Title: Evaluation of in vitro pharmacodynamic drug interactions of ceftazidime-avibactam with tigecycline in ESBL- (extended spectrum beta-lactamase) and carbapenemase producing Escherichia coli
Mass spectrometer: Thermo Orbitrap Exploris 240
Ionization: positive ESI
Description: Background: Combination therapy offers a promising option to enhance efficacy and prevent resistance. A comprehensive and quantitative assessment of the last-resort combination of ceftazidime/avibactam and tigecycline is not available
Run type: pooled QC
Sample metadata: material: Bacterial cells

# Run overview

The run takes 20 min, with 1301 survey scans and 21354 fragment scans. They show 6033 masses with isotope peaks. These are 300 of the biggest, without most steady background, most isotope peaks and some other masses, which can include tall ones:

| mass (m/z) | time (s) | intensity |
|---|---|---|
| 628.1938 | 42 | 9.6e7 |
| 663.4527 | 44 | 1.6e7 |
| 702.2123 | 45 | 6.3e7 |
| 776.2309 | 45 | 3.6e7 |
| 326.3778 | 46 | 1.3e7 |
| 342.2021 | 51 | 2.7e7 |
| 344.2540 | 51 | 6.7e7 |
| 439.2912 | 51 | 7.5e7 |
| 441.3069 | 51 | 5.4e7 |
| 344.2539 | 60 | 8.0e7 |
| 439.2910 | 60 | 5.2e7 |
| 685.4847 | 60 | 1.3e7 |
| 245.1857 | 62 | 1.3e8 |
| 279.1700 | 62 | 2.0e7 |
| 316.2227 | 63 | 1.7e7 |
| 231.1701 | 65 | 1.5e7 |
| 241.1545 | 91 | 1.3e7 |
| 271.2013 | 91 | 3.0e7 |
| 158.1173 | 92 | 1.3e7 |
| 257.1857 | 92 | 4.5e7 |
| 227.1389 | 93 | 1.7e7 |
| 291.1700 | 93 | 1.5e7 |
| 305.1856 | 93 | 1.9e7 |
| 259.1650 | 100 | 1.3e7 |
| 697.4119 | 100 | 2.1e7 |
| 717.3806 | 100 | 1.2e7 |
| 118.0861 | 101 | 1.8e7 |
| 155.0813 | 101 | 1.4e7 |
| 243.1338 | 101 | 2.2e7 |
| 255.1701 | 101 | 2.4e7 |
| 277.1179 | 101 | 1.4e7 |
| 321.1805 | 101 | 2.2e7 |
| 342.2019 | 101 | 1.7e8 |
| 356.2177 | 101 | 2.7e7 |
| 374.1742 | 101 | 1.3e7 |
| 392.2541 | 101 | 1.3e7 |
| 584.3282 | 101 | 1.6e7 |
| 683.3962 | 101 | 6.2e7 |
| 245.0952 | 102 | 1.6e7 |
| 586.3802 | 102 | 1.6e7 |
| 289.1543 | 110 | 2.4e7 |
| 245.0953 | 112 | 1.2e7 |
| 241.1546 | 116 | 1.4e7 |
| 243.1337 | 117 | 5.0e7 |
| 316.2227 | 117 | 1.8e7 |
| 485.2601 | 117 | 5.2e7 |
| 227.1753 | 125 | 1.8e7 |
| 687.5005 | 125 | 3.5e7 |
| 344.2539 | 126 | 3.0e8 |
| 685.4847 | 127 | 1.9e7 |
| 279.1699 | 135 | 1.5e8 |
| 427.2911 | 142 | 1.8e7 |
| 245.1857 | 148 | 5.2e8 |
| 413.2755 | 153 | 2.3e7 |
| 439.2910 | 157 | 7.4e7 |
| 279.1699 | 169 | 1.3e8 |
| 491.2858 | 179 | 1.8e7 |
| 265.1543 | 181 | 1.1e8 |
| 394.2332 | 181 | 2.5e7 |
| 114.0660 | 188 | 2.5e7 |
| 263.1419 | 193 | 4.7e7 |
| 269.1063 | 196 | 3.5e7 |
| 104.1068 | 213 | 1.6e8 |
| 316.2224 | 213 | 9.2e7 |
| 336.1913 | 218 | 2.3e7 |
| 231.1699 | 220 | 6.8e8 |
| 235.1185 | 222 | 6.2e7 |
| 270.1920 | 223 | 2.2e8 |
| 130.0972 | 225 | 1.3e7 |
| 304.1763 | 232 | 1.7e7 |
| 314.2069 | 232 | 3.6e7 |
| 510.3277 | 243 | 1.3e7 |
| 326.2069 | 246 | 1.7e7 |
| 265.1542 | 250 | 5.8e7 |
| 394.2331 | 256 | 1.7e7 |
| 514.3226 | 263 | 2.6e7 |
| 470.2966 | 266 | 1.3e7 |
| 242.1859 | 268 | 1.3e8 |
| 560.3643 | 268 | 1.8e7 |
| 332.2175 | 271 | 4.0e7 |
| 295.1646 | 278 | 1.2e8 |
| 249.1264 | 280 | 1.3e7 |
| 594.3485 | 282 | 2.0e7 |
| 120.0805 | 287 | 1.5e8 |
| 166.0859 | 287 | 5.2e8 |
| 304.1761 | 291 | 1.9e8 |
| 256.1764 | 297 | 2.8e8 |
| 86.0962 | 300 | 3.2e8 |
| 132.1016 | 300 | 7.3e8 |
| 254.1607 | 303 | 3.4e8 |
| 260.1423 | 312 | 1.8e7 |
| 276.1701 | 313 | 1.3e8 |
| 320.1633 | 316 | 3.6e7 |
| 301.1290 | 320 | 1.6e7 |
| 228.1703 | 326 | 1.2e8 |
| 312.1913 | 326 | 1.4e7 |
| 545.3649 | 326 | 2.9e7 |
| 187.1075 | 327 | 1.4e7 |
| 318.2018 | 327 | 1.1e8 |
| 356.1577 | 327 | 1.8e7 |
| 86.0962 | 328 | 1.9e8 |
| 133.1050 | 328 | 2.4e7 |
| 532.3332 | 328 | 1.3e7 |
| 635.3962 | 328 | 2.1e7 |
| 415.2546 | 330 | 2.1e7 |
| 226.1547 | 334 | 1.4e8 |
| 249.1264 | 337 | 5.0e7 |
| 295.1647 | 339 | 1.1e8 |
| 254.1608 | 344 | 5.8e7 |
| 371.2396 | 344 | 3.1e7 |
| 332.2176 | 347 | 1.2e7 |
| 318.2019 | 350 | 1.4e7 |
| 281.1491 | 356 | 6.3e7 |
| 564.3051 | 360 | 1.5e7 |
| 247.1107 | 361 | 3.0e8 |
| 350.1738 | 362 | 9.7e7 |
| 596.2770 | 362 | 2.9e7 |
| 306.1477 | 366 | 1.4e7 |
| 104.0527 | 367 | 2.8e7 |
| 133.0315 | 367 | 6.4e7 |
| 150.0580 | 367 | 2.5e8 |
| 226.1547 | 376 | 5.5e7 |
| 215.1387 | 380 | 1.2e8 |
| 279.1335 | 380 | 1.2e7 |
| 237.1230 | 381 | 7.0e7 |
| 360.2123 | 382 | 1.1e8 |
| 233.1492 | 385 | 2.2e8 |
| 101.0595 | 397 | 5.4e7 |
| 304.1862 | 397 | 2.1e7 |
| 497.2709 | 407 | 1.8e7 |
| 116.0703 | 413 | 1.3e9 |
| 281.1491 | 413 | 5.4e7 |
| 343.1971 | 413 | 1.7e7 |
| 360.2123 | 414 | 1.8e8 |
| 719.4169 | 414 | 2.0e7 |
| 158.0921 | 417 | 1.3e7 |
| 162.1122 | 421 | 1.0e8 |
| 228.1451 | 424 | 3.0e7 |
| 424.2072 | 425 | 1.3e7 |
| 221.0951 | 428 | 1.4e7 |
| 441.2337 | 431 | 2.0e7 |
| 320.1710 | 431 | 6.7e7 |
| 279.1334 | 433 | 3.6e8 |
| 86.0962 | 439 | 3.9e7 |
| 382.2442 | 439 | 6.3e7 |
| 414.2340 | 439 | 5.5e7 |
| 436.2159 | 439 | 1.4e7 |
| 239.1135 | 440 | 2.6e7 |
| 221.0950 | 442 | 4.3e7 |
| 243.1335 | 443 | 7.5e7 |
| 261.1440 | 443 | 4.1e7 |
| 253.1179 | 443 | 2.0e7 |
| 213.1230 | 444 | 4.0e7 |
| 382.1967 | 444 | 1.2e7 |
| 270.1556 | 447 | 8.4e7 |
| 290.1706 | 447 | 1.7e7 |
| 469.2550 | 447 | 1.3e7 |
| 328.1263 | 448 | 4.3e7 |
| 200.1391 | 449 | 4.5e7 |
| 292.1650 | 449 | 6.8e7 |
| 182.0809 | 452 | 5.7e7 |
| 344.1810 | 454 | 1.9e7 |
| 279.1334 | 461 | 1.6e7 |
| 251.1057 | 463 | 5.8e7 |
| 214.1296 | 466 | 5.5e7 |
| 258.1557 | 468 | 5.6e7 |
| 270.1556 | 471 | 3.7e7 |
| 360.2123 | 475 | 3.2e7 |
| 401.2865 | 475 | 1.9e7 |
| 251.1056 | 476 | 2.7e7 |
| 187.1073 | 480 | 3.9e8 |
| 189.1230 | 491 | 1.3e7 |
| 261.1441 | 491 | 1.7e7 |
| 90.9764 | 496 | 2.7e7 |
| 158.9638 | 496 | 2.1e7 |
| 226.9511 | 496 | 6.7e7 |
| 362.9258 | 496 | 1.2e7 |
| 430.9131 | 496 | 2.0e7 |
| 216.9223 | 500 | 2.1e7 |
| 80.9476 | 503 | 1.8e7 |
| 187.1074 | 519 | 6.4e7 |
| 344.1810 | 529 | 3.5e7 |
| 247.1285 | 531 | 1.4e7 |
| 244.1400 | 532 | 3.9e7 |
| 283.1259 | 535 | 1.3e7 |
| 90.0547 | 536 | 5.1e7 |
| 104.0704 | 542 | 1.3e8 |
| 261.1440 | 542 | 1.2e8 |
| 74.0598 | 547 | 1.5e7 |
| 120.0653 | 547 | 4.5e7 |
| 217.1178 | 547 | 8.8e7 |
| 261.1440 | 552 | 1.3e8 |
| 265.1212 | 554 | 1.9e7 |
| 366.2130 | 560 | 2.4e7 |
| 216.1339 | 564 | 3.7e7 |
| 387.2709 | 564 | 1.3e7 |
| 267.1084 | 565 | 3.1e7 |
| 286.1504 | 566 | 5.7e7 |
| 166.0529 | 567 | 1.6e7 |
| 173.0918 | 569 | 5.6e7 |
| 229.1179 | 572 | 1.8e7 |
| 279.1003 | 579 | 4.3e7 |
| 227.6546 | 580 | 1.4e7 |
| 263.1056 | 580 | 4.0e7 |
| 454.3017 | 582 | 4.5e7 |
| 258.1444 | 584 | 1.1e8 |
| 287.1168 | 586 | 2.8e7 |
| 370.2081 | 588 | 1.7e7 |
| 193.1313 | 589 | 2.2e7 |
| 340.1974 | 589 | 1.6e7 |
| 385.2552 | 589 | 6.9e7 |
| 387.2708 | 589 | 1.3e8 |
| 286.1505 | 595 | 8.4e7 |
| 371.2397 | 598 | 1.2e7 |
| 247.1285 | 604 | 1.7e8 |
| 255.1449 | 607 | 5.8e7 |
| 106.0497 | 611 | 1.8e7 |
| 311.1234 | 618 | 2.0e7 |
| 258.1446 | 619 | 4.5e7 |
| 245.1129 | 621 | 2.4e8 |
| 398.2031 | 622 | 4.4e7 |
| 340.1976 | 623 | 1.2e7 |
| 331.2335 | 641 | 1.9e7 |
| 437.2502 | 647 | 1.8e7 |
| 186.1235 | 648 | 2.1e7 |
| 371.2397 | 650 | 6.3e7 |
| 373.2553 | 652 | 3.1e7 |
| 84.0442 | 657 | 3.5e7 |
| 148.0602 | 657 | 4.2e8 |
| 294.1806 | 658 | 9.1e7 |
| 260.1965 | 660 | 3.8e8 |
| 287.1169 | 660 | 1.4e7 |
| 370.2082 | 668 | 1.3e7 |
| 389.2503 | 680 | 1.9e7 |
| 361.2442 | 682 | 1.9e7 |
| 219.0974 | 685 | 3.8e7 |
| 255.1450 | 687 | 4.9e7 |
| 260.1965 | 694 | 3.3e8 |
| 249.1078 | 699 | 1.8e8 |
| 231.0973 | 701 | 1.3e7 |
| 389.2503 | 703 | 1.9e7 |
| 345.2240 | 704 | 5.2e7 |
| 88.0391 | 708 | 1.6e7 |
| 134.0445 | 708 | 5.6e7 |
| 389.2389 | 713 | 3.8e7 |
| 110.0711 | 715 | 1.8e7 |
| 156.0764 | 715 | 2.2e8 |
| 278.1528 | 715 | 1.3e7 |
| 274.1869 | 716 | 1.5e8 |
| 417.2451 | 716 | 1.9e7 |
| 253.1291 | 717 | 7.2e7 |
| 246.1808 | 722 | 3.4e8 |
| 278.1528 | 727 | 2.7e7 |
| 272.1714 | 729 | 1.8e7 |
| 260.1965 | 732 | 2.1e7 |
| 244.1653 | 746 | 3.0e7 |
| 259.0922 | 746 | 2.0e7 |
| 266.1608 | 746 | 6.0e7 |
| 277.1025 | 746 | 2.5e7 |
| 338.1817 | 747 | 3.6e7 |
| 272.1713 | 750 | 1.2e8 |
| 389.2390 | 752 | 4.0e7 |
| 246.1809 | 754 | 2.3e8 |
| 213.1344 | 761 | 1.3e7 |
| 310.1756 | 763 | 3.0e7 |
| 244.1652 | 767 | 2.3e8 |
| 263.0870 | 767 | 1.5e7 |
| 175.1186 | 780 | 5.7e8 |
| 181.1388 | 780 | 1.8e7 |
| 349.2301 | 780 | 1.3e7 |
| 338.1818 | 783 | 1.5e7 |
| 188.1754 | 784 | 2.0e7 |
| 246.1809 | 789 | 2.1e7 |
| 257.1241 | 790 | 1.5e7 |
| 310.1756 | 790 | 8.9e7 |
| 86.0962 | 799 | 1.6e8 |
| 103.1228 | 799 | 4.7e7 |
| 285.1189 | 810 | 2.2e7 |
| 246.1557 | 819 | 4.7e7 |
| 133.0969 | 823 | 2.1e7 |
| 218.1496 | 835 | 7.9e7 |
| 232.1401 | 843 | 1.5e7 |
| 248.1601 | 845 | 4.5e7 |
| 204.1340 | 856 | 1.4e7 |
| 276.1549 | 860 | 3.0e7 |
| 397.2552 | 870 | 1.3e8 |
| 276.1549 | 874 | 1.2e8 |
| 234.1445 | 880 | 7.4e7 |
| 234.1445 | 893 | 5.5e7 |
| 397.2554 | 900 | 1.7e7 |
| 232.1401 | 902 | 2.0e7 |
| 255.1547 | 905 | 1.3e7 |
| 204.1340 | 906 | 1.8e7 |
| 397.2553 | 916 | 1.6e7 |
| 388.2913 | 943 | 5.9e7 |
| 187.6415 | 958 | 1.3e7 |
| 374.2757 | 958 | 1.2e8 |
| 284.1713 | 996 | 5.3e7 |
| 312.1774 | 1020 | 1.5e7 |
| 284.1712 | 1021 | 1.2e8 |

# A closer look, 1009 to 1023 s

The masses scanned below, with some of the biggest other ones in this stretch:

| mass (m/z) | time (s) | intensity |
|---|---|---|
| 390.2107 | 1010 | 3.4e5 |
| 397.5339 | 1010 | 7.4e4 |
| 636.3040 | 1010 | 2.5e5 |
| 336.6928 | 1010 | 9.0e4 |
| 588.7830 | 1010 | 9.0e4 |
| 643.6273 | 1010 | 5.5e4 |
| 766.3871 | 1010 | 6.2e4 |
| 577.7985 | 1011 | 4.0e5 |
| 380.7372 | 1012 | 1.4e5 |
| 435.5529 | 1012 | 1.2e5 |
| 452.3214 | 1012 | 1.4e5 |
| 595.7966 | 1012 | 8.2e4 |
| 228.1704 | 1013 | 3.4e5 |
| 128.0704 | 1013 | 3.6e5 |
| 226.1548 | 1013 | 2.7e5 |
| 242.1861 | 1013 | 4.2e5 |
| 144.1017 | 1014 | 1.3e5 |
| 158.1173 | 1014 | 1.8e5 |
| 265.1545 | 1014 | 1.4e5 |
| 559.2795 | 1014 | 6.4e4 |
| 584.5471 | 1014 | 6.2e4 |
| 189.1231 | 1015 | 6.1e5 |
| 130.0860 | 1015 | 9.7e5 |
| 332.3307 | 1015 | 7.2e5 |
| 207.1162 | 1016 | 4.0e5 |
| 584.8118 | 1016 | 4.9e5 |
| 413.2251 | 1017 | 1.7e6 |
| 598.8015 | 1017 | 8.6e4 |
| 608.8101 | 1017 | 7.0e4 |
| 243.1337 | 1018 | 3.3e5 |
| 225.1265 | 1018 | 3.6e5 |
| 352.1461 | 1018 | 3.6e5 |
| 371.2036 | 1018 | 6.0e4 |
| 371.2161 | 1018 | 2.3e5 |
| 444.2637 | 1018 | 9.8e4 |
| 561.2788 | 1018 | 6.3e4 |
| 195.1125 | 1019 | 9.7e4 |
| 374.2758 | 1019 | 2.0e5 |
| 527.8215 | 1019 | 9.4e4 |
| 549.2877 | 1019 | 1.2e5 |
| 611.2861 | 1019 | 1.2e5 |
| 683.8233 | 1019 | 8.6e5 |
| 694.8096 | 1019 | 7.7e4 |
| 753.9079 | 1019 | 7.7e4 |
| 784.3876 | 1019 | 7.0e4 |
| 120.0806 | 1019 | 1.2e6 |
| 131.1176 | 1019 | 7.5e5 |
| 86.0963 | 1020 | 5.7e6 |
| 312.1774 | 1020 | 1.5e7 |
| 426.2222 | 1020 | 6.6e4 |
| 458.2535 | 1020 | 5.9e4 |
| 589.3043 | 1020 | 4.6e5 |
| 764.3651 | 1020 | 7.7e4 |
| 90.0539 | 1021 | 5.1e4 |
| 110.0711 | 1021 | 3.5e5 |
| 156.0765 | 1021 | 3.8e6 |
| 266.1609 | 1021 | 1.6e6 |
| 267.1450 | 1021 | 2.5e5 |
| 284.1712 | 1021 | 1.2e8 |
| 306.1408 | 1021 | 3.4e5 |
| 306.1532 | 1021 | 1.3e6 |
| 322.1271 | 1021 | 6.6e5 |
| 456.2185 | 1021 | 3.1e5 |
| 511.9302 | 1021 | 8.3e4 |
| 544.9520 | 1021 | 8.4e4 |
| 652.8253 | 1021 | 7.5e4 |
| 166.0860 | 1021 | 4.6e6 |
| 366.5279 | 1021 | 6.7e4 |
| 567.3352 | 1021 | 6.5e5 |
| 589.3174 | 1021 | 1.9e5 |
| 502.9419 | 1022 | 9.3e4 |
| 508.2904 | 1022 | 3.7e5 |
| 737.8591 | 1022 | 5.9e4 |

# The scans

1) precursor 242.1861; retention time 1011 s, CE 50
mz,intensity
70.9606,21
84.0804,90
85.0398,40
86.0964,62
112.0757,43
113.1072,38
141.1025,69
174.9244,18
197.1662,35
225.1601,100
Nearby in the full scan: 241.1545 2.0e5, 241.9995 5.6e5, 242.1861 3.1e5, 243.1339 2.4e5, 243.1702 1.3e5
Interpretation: Likely formula C12H23N3O2 ([M+H]+, ion C12H24N3O2+). The spectrum may be mixed.
Assigned peaks:
225.1601: C12H21N2O2+ (NH3 lost)
141.1025: C7H13N2O+
113.1072: C6H13N2+
112.0757: C6H10NO+
86.0964: C5H12N+
85.0398: C3H5N2O+
84.0804: C5H10N+
Candidates for C12H23N3O2 [M+H]+, with the chance of each:
0.34 3-(4-aminobutyl)-6-(2-methylpropyl)piperazine-2,5-dione, CC(C)CC1NC(=O)C(CCCCN)NC1=O
0.12 3-(4-aminobutyl)-6-[(2S)-butan-2-yl]piperazine-2,5-dione, CCC(C)C1NC(=O)C(CCCCN)NC1=O (in silico)
0.54 none of these

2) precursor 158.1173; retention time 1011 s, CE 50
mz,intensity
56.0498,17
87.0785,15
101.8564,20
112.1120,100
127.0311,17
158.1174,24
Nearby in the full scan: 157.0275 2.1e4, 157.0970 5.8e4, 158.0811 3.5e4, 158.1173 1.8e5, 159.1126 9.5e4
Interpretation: Likely formula C8H15NO2 ([M+H]+, ion C8H16NO2+).
Assigned peaks:
158.1174: C8H16NO2+ precursor
112.1120: C7H14N+ (CH2O2 lost)
56.0498: C3H6N+

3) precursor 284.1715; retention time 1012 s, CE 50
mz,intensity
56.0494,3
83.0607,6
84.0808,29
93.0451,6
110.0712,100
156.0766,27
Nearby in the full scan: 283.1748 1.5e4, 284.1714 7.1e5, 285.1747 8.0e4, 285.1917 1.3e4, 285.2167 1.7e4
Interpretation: [M+H]+ of C12H21N5O3; a weak lead is Histidinyl-Lysine, NCCCCC(NC(=O)C(N)Cc1c[nH]cn1)C(=O)O or something close to it. Likely class: Carboxylic acids and derivatives.
Assigned peaks:
156.0766: C6H10N3O2+
110.0712: C5H8N3+
93.0451: C5H5N2+
84.0808: C5H10N+
83.0607: C4H7N2+
Candidates for C12H21N5O3 [M+H]+, with the chance of each:
0.33 Histidinyl-Lysine, NCCCCC(NC(=O)C(N)Cc1c[nH]cn1)C(=O)O
0.14 lysylhistidine, NCCCCC(N)C(=O)NC(Cc1cnc[nH]1)C(=O)O
0.53 none of these

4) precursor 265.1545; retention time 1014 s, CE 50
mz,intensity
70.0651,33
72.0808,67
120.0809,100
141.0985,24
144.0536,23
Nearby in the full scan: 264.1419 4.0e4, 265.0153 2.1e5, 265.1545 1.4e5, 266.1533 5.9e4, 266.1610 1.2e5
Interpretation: Likely formula C14H20N2O3 ([M+H]+, ion C14H21N2O3+). Likely class: Carboxylic acids and derivatives.
Assigned peaks:
120.0809: C8H10N+
72.0808: C4H10N+
70.0651: C4H8N+
Candidates for C14H20N2O3 [M+H]+, with the chance of each:
0.15 Valylphenylalanine, CC(C)C(N)C(=O)NC(Cc1ccccc1)C(=O)O
0.85 none of these

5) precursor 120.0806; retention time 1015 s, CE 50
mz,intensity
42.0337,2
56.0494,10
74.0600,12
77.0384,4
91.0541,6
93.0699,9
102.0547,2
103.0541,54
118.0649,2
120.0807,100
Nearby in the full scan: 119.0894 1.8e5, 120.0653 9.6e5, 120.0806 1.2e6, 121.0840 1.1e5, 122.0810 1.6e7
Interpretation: Composition C8H10N+; not identified further. Possibly formed in the source.
Assigned peaks:
120.0807: C8H10N+ precursor
103.0541: C8H7+ (NH3 lost)
93.0699: C7H9+ (HCN lost)
91.0541: C7H7+ (CH3N lost)
77.0384: C6H5+ (C2H5N lost)
56.0494: C3H6N+ (C5H4 lost)

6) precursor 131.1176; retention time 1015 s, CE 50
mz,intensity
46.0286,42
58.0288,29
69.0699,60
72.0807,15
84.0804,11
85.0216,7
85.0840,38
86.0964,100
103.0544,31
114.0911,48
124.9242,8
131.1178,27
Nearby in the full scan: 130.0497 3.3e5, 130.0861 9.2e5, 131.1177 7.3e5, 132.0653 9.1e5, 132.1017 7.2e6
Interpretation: Likely formula C6H14N2O ([M+H]+, ion C6H15N2O+).
Assigned peaks:
131.1178: C6H15N2O+ precursor
114.0911: C6H12NO+ (NH3 lost)
86.0964: C5H12N+ (CH3NO lost)
84.0804: C5H10N+ (CH5NO lost)
72.0807: C4H10N+ (C2H5NO lost)
69.0699: C5H9+ (CH6N2O lost)
58.0288: C2H4NO+ (C4H11N lost)
46.0286: CH4NO+ (C5H11N lost)
Candidates for C6H14N2O [M+H]+, with the chance of each:
0.45 N-(5-aminopentyl)formamide, NCCCCCNC=O
0.55 none of these

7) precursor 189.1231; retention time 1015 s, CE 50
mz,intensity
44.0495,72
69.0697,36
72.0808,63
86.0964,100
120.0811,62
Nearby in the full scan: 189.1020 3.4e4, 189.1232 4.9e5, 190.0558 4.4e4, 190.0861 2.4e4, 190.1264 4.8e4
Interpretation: Likely formula C8H16N2O3 ([M+H]+, ion C8H17N2O3+). Likely class: Carboxylic acids and derivatives.
Assigned peaks:
86.0964: C5H12N+
72.0808: C4H10N+
69.0697: C5H9+
44.0495: C2H6N+

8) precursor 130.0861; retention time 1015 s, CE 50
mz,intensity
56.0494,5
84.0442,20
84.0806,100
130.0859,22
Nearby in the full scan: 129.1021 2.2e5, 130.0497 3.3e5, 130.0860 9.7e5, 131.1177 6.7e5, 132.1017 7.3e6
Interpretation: Likely formula C6H11NO2 ([M+H]+, ion C6H12NO2+). Likely class: Carboxylic acids and derivatives.
Assigned peaks:
130.0859: C6H12NO2+ precursor
84.0806: C5H10N+ (CH2O2 lost)
84.0442: C4H6NO+ (C2H6O lost)
56.0494: C3H6N+ (C3H6O2 lost)
Candidates for C6H11NO2 [M+H]+, with the chance of each:
0.35 Pipecolic acid, O=C(O)C1CCCCN1
0.65 none of these

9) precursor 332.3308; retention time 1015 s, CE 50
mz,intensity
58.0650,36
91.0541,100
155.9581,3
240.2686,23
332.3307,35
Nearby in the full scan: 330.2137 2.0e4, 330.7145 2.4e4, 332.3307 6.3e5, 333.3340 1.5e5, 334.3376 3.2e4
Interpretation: [M]+ of C23H42N: Benzyl-dimethyl-tetradecylammonium, CCCCCCCCCCCCCC[N+](C)(C)Cc1ccccc1, or an isomer much like it.
Assigned peaks:
332.3307: C23H42N+ precursor
240.2686: C16H34N+ (C7H8 lost)
91.0541: C7H7+
58.0650: C3H8N+

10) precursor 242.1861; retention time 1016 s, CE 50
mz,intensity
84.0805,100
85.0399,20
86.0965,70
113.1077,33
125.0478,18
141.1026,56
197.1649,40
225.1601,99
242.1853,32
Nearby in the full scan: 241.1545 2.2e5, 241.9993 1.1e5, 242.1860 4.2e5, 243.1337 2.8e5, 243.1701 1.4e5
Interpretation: Likely formula C12H23N3O2 ([M+H]+, ion C12H24N3O2+).
Assigned peaks:
242.1853: C12H24N3O2+ precursor
225.1601: C12H21N2O2+ (NH3 lost)
197.1649: C11H21N2O+ (CH3NO lost)
141.1026: C7H13N2O+
125.0478: C6H7NO2+•
113.1077: C6H13N2+
86.0965: C5H12N+
85.0399: C3H5N2O+
84.0805: C5H10N+
Candidates for C12H23N3O2 [M+H]+, with the chance of each:
0.34 3-(4-aminobutyl)-6-(2-methylpropyl)piperazine-2,5-dione, CC(C)CC1NC(=O)C(CCCCN)NC1=O
0.12 3-(4-aminobutyl)-6-[(2S)-butan-2-yl]piperazine-2,5-dione, CCC(C)C1NC(=O)C(CCCCN)NC1=O (in silico)
0.54 none of these

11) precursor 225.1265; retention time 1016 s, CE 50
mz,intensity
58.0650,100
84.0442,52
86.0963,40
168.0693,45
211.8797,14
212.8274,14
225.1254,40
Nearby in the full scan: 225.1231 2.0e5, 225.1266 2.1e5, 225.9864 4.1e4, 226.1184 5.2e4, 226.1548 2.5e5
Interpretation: Composition C8H21N2O3S+; not identified further.
Assigned peaks:
225.1254: C8H21N2O3S+ precursor
168.0693: C5H14NO3S+ (C3H7N lost)
86.0963: C5H12N+
84.0442: C4H6NO+
58.0650: C3H8N+

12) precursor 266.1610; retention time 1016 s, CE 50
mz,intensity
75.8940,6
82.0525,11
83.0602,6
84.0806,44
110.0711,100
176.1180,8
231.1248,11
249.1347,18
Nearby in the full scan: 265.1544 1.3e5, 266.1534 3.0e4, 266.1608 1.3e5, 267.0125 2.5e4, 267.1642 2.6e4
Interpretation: Elutes with scan 3, and the two masses fit one molecule, C12H21N5O3, as [M+H]+ there and [M+H-H2O]+ here. That would make the ion C12H20N5O2+.
Assigned peaks:
249.1347: C12H17N4O2+ (NH3 lost)
176.1180: C10H14N3+ (C2H6N2O2 lost)
110.0711: C5H8N3+
84.0806: C5H10N+
83.0602: C4H7N2+

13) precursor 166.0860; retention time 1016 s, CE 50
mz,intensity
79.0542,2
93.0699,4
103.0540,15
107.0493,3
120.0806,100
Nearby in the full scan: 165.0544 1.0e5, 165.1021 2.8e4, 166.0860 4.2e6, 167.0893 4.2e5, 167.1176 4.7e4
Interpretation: Neutral formula C9H11NO2 ([M+H]+); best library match Phenylalanine, SMILES O=C(O)C(N)Cc1ccccc1. Isomers are not excluded.
Assigned peaks:
120.0806: C8H10N+ (CH2O2 lost)
107.0493: C7H7O+ (C2H5NO lost)
103.0540: C8H7+ (CH5NO2 lost)
93.0699: C7H9+ (C2H3NO2 lost)
79.0542: C6H7+ (C3H5NO2 lost)

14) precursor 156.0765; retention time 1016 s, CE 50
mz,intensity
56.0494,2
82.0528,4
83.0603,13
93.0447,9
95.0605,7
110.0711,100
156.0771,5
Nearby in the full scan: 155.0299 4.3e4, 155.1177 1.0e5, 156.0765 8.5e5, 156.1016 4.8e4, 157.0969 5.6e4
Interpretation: Elutes with scan 3, which has this ion among its fragments, so it may be a piece broken off in the ion source. From this scan alone: Neutral formula C6H9N3O2 ([M+H]+); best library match histidine, SMILES O=C(O)C(N)Cc1cnc[nH]1.
Assigned peaks:
156.0771: C6H10N3O2+ precursor
110.0711: C5H8N3+ histidine immonium
95.0605: C5H7N2+ (CH3NO2 lost)
93.0447: C5H5N2+ (CH5NO2 lost)
83.0603: C4H7N2+ (piece *Cc1cnc[nH]1)
56.0494: C3H6N+

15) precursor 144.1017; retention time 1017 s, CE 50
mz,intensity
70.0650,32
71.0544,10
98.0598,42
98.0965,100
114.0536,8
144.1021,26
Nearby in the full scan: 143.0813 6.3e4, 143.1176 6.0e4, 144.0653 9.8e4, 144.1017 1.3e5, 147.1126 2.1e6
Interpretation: Composition C7H14NO2+; not identified further.
Assigned peaks:
144.1021: C7H14NO2+ precursor
98.0965: C6H12N+ (CH2O2 lost)
98.0598: C5H8NO+ (C2H6O lost)
70.0650: C4H8N+ (C3H6O2 lost)

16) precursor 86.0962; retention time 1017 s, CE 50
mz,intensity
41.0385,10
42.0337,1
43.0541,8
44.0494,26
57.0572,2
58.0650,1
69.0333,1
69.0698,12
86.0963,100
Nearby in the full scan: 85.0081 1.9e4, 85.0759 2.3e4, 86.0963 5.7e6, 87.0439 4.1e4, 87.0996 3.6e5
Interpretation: Composition C5H12N+; not identified further. Possibly formed in the source.
Assigned peaks:
86.0963: C5H12N+ precursor
69.0698: C5H9+ (NH3 lost)
44.0494: C2H6N+ (C3H6 lost)
43.0541: C3H7+ (C2H5N lost)
41.0385: C3H5+ (C2H7N lost)

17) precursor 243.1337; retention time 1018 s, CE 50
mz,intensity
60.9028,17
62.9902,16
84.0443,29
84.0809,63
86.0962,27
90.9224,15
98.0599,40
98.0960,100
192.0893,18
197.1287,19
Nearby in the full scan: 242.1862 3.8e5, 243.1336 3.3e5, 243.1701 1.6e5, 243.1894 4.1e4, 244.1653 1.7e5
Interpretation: Tentative composition C11H19N2O4+.
Assigned peaks:
197.1287: C10H17N2O2+ (CH2O2 lost)
192.0893: C10H12N2O2+•
98.0960: C6H12N+
98.0599: C5H8NO+
86.0962: C5H12N+
84.0809: C5H10N+
84.0443: C4H6NO+

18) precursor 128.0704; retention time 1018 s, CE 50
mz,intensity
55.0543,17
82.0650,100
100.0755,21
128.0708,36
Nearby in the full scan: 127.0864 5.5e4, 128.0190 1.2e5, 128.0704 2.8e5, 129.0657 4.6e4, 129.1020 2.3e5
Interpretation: Composition C6H10NO2+; not identified further.
Assigned peaks:
128.0708: C6H10NO2+ precursor
100.0755: C5H10NO+ (CO lost)
82.0650: C5H8N+ (CH2O2 lost)
55.0543: C4H7+ (C2H3NO2 lost)
Candidates, with the chance of each:
0.31 O=C(O)C1=NCCCC1 as [M+H]+
0.07 Isoguvacine, O=C(O)C1=CCNCC1 as [M+H]+
0.04 O=C(O)C1CCC(O)CN1 as [M+H-H2O]+
0.04 4-Methylene-proline, C=C1CNC(C(=O)O)C1 as [M+H]+
0.54 none of these

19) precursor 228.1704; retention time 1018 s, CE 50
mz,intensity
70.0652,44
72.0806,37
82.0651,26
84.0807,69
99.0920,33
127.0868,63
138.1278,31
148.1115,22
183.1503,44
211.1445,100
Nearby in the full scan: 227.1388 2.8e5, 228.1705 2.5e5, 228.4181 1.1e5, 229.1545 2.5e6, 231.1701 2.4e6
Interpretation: Composition C11H22N3O2+; not identified further.
Assigned peaks:
211.1445: C11H19N2O2+ (NH3 lost)
148.1115: C10H14N+
138.1278: C9H16N+ (C2H6N2O2 lost)
127.0868: C6H11N2O+
99.0920: C5H11N2+
84.0807: C5H10N+
82.0651: C5H8N+
72.0806: C4H10N+
70.0652: C4H8N+

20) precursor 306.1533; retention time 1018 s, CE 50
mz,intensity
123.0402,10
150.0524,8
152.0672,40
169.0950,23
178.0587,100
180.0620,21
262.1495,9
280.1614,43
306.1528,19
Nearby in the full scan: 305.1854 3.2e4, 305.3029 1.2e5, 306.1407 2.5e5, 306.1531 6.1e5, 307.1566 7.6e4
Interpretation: Elutes with scan 3, and together they fit one molecule, C12H21N5O3, as [M+H]+ there and [M+Na]+ here. That would make the ion C12H21N5NaO3+.
Assigned peaks:
306.1528: C12H21N5NaO3+ precursor
178.0587: C6H9N3NaO2+
169.0950: C6H14N2NaO2+
152.0672: C6H11NNaO2+
150.0524: C6H9NNaO2+
Candidates for C12H21N5O3 [M+Na]+, with the chance of each:
0.28 lysylhistidine, NCCCCC(N)C(=O)NC(Cc1cnc[nH]1)C(=O)O
0.06 Histidinyl-Lysine, NCCCCC(NC(=O)C(N)Cc1c[nH]cn1)C(=O)O
0.66 none of these

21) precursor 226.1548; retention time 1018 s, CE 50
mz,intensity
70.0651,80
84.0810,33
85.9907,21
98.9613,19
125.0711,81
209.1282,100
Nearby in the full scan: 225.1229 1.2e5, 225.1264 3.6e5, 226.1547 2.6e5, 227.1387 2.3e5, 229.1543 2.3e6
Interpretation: Likely formula C11H19N3O2 ([M+H]+, ion C11H20N3O2+).
Assigned peaks:
209.1282: C11H17N2O2+ (NH3 lost)
125.0711: C6H9N2O+
84.0810: C5H10N+
70.0651: C4H8N+

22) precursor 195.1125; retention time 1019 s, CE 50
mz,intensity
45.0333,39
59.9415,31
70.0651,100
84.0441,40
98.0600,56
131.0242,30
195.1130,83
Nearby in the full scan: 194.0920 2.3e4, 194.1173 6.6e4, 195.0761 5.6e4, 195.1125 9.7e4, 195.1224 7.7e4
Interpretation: Composition C10H15N2O2+; not identified further.
Assigned peaks:
195.1130: C10H15N2O2+ precursor
98.0600: C5H8NO+ (C5H7NO lost)
84.0441: C4H6NO+
70.0651: C4H8N+
45.0333: C2H5O+

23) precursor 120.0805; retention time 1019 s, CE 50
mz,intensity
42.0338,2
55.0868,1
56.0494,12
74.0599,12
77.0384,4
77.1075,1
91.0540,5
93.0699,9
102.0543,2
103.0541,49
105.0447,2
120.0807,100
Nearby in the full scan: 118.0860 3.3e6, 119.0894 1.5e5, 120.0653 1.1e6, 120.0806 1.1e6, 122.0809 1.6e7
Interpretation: Composition C8H10N+; not identified further. Possibly formed in the source.
Assigned peaks:
120.0807: C8H10N+ precursor
103.0541: C8H7+ (NH3 lost)
93.0699: C7H9+ (HCN lost)
91.0540: C7H7+ (CH3N lost)
77.0384: C6H5+ (C2H5N lost)
56.0494: C3H6N+ (C5H4 lost)

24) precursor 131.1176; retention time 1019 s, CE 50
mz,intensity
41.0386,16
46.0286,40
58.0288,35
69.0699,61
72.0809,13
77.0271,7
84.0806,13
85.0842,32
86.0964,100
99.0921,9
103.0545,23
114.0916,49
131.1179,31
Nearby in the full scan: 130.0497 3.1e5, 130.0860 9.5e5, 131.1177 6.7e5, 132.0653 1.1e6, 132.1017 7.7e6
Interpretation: Likely formula C6H14N2O ([M+H]+, ion C6H15N2O+).
Assigned peaks:
131.1179: C6H15N2O+ precursor
114.0916: C6H12NO+ (NH3 lost)
99.0921: C5H11N2+ (CH4O lost)
86.0964: C5H12N+ (CH3NO lost)
84.0806: C5H10N+ (CH5NO lost)
72.0809: C4H10N+ (C2H5NO lost)
69.0699: C5H9+ (CH6N2O lost)
58.0288: C2H4NO+ (C4H11N lost)
46.0286: CH4NO+ (C5H11N lost)
41.0386: C3H5+ (C3H10N2O lost)
Candidates for C6H14N2O [M+H]+, with the chance of each:
0.45 N-(5-aminopentyl)formamide, NCCCCCNC=O
0.55 none of these

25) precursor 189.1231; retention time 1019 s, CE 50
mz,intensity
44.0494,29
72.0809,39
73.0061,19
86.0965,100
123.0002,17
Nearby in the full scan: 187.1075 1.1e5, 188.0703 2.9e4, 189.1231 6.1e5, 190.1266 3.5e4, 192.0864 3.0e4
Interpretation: Likely formula C8H16N2O3 ([M+H]+, ion C8H17N2O3+).
Assigned peaks:
86.0965: C5H12N+
72.0809: C4H10N+
44.0494: C2H6N+
Candidates for C8H16N2O3 [M+H]+, with the chance of each:
0.24 Gly-Ile, CCC(C)C(NC(=O)CN)C(=O)O
0.76 none of these

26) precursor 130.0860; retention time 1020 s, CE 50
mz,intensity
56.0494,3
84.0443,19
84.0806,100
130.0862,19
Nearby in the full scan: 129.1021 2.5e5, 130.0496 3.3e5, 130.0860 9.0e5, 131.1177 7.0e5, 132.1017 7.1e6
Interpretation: Composition C6H12NO2+; not identified further.
Assigned peaks:
130.0862: C6H12NO2+ precursor
84.0806: C5H10N+ (CH2O2 lost)
84.0443: C4H6NO+ (C2H6O lost)

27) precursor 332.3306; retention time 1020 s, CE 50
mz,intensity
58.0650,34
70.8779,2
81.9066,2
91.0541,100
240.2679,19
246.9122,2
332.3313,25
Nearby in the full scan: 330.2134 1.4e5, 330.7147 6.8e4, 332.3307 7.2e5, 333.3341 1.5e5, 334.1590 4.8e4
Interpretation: Composition C23H42N+; not identified further.
Assigned peaks:
332.3313: C23H42N+ precursor
240.2679: C16H34N+ (C7H8 lost)
91.0541: C7H7+
58.0650: C3H8N+

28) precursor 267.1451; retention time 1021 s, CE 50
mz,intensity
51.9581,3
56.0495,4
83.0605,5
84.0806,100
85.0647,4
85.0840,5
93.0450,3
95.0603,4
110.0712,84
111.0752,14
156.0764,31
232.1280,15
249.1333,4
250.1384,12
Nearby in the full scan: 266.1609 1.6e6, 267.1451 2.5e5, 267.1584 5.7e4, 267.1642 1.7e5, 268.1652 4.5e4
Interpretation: Likely formula C12H18N4O3 ([M+H]+, ion C12H19N4O3+). Likely class: Carboxylic acids and derivatives.
Assigned peaks:
156.0764: C6H10N3O2+
110.0712: C5H8N3+
95.0603: C5H7N2+
84.0806: C5H10N+
83.0605: C4H7N2+
56.0495: C3H6N+
Candidates for C12H18N4O3 [M+H]+, with the chance of each:
0.19 O=C(O)C(Cc1cnc[nH]1)NC(=O)C1CCCCN1 (in silico)
0.81 none of these

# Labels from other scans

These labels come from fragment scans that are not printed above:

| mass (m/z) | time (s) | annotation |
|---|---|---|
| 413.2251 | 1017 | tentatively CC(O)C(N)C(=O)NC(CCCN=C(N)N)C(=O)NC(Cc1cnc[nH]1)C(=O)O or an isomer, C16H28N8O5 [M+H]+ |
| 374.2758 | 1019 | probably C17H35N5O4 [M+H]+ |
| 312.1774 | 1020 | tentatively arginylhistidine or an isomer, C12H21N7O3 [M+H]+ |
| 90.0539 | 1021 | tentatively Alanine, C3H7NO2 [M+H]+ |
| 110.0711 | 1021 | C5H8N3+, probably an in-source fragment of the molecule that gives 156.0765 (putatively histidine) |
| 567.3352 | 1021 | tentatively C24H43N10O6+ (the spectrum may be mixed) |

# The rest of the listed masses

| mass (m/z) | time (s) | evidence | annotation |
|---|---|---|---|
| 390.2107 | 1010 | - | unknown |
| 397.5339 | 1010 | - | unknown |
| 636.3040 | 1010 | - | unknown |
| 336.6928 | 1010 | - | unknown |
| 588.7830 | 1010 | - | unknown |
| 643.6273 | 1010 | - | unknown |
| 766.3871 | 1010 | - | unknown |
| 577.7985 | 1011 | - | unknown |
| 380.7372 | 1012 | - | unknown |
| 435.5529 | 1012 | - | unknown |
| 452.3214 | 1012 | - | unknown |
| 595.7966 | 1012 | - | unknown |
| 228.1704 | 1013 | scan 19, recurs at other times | C11H22N3O2+ (perhaps background, or a peak's tail) |
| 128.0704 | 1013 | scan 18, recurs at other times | C6H10NO2+ (perhaps background, or a peak's tail) |
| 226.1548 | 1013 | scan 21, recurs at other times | probably C11H19N3O2 [M+H]+ (perhaps background, or a peak's tail) |
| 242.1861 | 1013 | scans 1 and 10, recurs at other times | probably C12H23N3O2 [M+H]+ (the spectrum may be mixed) (perhaps background, or a peak's tail) |
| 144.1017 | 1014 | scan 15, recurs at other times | C7H14NO2+ (perhaps background, or a peak's tail) |
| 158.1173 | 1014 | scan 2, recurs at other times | probably C8H15NO2 [M+H]+ (perhaps background, or a peak's tail) |
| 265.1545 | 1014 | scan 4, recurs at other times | probably C14H20N2O3 [M+H]+ (perhaps background, or a peak's tail) |
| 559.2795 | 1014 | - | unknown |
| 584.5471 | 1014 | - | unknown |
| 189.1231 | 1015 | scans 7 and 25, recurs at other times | probably C8H16N2O3 [M+H]+ (perhaps background, or a peak's tail) |
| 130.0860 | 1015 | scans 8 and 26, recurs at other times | probably C6H11NO2 [M+H]+ (perhaps background, or a peak's tail) |
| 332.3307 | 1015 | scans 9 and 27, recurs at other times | Benzyl-dimethyl-tetradecylammonium or an isomer, C23H42N [M]+, usually a lab contaminant (perhaps background, or a peak's tail) |
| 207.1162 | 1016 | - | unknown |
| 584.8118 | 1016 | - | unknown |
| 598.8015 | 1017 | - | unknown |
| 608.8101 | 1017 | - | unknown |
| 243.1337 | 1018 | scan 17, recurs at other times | tentatively C11H19N2O4+ (perhaps background, or a peak's tail) |
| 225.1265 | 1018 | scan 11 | C8H21N2O3S+ |
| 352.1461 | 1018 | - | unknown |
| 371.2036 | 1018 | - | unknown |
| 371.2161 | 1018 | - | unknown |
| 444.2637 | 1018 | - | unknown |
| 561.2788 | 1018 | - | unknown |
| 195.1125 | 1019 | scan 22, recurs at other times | C10H15N2O2+ (perhaps background, or a peak's tail) |
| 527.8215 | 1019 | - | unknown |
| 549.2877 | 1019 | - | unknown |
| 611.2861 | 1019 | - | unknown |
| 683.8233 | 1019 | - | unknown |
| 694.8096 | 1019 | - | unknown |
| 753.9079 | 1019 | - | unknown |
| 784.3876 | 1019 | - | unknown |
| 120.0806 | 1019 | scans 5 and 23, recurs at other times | C8H10N+ (perhaps background, or a peak's tail) |
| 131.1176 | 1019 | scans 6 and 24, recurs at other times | probably C6H14N2O [M+H]+ (perhaps background, or a peak's tail) |
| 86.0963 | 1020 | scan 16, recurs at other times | C5H12N+ (perhaps background, or a peak's tail) |
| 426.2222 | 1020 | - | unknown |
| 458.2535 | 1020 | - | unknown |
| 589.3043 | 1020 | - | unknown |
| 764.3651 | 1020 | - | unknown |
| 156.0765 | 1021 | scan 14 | putatively histidine, C6H9N3O2 [M+H]+ |
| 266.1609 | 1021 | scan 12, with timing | probably [M+H-H2O]+ of the molecule that gives 284.1712 (tentatively Histidinyl-Lysine or an isomer) |
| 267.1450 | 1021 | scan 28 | probably C12H18N4O3 [M+H]+ |
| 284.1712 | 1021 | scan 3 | tentatively Histidinyl-Lysine or an isomer, C12H21N5O3 [M+H]+ |
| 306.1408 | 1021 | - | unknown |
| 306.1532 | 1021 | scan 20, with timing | probably [M+Na]+ of the molecule that gives 284.1712 (tentatively Histidinyl-Lysine or an isomer) |
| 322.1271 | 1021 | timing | probably [M+K]+ of the molecule that gives 284.1712 (tentatively Histidinyl-Lysine or an isomer) |
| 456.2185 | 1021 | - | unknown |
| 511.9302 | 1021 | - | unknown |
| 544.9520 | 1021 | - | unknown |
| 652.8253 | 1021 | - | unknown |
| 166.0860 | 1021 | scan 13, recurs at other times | putatively Phenylalanine, C9H11NO2 [M+H]+ (perhaps background, or a peak's tail) |
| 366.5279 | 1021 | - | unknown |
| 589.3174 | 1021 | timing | probably [2M+Na]+ of the molecule that gives 284.1712 (tentatively Histidinyl-Lysine or an isomer) |
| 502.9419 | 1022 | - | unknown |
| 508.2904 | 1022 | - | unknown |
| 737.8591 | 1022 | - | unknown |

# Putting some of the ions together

- At 1021 s, 2 masses probably come from one molecule, putatively histidine (C6H9N3O2): 156.0765 [M+H]+ and 110.0711 fragment.
- At 1021 s, 5 masses probably come from one molecule, tentatively Histidinyl-Lysine or an isomer (C12H21N5O3): 284.1712 [M+H]+, 306.1532 [M+Na]+, 322.1271 [M+K]+, 266.1609 [M+H-H2O]+ and 589.3174 [2M+Na]+.